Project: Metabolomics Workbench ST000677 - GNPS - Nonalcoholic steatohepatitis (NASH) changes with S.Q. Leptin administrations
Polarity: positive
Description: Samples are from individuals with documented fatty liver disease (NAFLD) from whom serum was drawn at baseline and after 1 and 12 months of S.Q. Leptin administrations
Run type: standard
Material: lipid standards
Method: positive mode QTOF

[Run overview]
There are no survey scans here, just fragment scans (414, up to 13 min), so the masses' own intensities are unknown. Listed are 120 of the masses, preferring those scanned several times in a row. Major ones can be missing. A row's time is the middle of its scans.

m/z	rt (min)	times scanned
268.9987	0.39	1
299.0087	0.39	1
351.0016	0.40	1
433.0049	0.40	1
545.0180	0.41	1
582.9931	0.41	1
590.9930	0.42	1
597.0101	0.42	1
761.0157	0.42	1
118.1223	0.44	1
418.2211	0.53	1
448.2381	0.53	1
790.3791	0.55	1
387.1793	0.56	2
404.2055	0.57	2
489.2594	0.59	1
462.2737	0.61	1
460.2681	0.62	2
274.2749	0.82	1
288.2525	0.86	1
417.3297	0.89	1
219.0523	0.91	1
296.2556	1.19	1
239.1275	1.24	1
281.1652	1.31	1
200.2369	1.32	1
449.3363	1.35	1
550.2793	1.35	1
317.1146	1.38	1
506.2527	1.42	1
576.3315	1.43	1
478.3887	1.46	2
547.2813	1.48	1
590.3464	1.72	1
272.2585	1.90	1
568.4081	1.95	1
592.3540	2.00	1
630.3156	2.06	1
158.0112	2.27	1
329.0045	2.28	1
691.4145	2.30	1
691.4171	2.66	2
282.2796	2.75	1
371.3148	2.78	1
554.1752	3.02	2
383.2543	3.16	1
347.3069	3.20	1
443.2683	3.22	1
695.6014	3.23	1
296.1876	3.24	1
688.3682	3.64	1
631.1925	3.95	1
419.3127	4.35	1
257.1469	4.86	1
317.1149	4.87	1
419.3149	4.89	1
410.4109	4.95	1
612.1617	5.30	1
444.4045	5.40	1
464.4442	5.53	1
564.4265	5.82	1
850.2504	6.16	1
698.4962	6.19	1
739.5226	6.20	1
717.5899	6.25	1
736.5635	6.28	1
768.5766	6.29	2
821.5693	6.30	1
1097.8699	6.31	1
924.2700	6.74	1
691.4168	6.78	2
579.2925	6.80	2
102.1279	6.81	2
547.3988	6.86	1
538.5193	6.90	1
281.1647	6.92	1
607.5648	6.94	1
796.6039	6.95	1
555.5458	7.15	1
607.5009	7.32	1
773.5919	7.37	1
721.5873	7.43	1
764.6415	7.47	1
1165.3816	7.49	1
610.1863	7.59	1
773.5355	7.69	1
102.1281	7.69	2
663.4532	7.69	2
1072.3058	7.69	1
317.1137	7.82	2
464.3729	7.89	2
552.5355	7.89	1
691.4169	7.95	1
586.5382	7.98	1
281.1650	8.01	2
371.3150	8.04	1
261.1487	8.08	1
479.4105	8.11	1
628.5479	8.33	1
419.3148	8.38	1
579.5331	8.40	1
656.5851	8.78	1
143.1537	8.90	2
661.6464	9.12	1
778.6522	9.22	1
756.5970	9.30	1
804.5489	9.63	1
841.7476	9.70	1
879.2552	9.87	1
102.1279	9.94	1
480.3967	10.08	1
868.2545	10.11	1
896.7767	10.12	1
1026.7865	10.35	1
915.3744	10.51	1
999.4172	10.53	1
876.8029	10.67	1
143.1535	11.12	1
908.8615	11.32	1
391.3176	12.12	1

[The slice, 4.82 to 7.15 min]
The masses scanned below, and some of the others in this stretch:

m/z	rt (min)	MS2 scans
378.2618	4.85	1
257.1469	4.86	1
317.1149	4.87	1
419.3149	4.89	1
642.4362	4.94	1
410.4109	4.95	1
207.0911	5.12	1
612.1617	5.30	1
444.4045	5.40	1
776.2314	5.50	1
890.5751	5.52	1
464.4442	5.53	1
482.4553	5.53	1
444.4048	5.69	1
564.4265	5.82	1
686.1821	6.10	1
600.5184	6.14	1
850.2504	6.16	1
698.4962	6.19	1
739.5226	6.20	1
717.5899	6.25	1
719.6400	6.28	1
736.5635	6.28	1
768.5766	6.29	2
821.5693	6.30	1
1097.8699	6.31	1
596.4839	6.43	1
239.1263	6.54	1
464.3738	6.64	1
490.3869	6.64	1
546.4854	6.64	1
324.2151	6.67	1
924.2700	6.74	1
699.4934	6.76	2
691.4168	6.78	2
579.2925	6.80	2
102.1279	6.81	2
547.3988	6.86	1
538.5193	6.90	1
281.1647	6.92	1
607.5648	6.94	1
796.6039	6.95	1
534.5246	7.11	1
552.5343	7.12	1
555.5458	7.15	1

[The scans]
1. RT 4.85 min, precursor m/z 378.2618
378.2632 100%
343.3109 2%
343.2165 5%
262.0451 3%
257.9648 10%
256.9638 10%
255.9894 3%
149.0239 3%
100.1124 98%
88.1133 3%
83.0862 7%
Likely formula C22H35NO4 ([M+H]+, ion C22H36NO4+). Class: Benzene and substituted derivatives.

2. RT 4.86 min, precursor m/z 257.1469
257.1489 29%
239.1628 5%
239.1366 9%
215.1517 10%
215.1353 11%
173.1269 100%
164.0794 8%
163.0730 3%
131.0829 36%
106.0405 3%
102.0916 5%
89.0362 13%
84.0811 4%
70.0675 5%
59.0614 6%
Mass differences fit C2H2O to 215.1353. By mass alone: 102.0916 C5H12NO+. No confident formula. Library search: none.

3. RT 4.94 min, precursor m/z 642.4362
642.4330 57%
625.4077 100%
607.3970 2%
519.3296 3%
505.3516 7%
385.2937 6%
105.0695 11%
Mass differences fit NH3 to 625.4077. Best ion formula, uncertain: C38H60NO7+.
Structure candidates for C38H56O7 [M+NH4]+, most likely first: CCCCCCCCCCCCCCCC(=O)OCC(O)C1OC(c2ccc(C)cc2)OC2COC(c3ccc(C)cc3)OC21 (in silico) 10%; none of these 90%

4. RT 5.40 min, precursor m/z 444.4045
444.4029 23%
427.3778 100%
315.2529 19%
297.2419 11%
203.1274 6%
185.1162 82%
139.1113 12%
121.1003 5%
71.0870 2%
Ion formula C26H54NO4+; adduct and structure open. Class: Fatty Acyls.

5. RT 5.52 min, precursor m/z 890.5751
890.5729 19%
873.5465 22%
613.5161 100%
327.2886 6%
Likely formula C46H81O13P ([M+NH4]+, ion C46H85NO13P+). Class: Glycerophospholipids.

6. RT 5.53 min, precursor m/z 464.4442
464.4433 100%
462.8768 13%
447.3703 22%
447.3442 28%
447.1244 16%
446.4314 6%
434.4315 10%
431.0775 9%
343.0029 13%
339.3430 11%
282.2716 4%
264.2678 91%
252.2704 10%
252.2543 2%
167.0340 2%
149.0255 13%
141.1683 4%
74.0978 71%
Mass differences fit CH2O to 434.4315. Best ion formula, uncertain: C30H58NO2+. This ion alone may not settle the call.

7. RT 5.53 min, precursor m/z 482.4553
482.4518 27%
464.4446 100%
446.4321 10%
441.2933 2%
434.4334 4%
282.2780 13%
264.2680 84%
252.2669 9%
Level 3: Cer 18:1;O2/12:0 | C30H59NO3 | [M+H]+.

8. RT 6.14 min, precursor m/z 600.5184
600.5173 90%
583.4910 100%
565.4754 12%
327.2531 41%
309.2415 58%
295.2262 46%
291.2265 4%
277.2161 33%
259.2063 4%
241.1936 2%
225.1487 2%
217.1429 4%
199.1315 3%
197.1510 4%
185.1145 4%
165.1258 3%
Likely formula C35H66O6 ([M+NH4]+, ion C35H70NO6+).

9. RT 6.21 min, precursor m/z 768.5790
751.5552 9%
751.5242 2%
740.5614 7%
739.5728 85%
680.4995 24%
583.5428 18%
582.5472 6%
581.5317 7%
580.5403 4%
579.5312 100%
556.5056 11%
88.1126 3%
Best ion formula, uncertain: C40H83NO10P+. A better scan would help confirm this.

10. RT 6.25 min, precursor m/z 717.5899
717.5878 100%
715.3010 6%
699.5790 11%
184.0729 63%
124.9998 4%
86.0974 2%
Lipid: SM 35:1;O2 (C40H81N2O6P, [M+H]+).

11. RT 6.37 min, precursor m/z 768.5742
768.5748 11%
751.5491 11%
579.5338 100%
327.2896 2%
Likely formula C40H79O10P ([M+NH4]+, ion C40H83NO10P+). Class: Glycerophospholipids.

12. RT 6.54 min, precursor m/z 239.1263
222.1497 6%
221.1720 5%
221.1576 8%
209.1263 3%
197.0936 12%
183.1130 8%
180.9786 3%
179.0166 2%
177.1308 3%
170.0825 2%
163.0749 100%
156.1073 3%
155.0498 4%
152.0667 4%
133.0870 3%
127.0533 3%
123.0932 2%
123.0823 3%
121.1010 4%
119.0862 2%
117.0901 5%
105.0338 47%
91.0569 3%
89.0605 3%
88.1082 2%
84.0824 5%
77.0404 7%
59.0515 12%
Likely formula C13H18O4 ([M+H]+, ion C13H19O4+). Class: Benzene and substituted derivatives.
Structure candidates for C13H18O4 [M+H]+, most likely first: 1-(2-hydroxypropoxy)propan-2-yl benzoate, CC(O)COCC(C)OC(=O)c1ccccc1 9%; 1-(1-hydroxypropan-2-yloxy)propan-2-yl benzoate, CC(CO)OCC(C)OC(=O)c1ccccc1 5%; 2-(2-hydroxypropoxy)propyl benzoate, CC(O)COC(C)COC(=O)c1ccccc1 3%; 3-(3-hydroxypropoxy)propyl benzoate, O=C(OCCCOCCCO)c1ccccc1 3%; none of these 80%

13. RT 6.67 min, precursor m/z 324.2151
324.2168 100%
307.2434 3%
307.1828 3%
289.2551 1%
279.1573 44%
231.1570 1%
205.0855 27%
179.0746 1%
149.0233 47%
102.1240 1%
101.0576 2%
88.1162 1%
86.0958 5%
Mass differences fit C2H7N to 279.1573. By mass alone: 86.0958 C5H12N+. Candidate ion formulas, none certain: C18H30NO4+ 0.19. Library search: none.

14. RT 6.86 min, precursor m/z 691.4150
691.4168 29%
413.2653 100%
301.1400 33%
Best ion formula, uncertain: C40H60NaO8+.

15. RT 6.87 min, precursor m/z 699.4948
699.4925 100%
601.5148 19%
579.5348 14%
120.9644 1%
Likely formula C37H73O8P ([M+Na]+, ion C37H73NaO8P+). Class: Glycerophospholipids.

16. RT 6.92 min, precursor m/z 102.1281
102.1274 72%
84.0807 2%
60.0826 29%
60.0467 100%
Best ion formula, uncertain: C6H16N+.

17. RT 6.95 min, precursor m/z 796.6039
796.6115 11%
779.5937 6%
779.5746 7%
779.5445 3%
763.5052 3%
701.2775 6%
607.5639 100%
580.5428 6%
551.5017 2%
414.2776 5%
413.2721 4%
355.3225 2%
Level 3: PG 36:0 | C42H83O10P | [M+NH4]+.

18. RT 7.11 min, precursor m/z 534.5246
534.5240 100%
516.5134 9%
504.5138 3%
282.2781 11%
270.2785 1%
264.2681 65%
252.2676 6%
Ion formula C35H68NO2+; adduct and structure open. Class: Sphingolipids.

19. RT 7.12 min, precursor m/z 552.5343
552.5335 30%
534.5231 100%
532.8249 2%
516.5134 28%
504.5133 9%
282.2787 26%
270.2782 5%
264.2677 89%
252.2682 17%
Cer 18:1;O2/17:0, C35H69NO3, [M+H]+; ceramide by its class-specific fragments.

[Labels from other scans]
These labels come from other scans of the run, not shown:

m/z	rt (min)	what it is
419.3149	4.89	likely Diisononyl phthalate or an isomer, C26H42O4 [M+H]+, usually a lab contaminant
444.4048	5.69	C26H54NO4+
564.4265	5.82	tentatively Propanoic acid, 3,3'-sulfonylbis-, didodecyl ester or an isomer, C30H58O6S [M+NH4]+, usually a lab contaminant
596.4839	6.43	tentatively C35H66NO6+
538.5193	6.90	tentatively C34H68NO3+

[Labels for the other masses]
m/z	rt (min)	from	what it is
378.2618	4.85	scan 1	probably C22H35NO4 [M+H]+
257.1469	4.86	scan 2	unlabelled
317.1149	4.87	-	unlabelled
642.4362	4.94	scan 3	tentatively C38H60NO7+
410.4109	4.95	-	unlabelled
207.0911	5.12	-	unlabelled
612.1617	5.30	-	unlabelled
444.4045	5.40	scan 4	C26H54NO4+
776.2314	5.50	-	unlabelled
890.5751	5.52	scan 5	probably C46H81O13P [M+NH4]+
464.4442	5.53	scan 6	tentatively C30H58NO2+
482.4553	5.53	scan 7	Cer 18:1;O2/12:0, C30H59NO3 [M+H]+
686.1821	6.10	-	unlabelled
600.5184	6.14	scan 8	probably C35H66O6 [M+NH4]+
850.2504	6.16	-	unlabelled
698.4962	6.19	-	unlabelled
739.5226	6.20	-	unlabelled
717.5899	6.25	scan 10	SM 35:1;O2, C40H81N2O6P [M+H]+
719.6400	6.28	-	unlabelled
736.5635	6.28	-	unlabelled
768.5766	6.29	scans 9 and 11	probably C40H79O10P [M+NH4]+
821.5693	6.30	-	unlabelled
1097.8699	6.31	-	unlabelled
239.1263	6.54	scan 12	probably C13H18O4 [M+H]+
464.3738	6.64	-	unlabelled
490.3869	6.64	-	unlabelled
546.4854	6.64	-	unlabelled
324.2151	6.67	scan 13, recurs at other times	unlabelled (perhaps background, or a peak's tail)
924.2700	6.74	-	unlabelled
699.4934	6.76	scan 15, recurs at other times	probably C37H73O8P [M+Na]+ (perhaps background, or a peak's tail)
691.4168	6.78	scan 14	tentatively C40H60NaO8+
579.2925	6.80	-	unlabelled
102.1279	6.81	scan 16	tentatively C6H16N+
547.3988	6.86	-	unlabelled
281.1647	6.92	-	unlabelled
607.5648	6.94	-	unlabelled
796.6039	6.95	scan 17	PG 36:0 or its isomer BMP, C42H83O10P [M+NH4]+
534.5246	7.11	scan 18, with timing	probably [M+H-H2O]+ of the molecule that gives 552.5343 (Cer 18:1;O2/17:0)
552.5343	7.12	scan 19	Cer 18:1;O2/17:0, C35H69NO3 [M+H]+
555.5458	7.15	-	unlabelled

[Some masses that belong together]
- At 7.12 min, 2 masses probably come from one molecule, Cer 18:1;O2/17:0 (C35H69NO3): 552.5343 [M+H]+ and 534.5246 [M+H-H2O]+.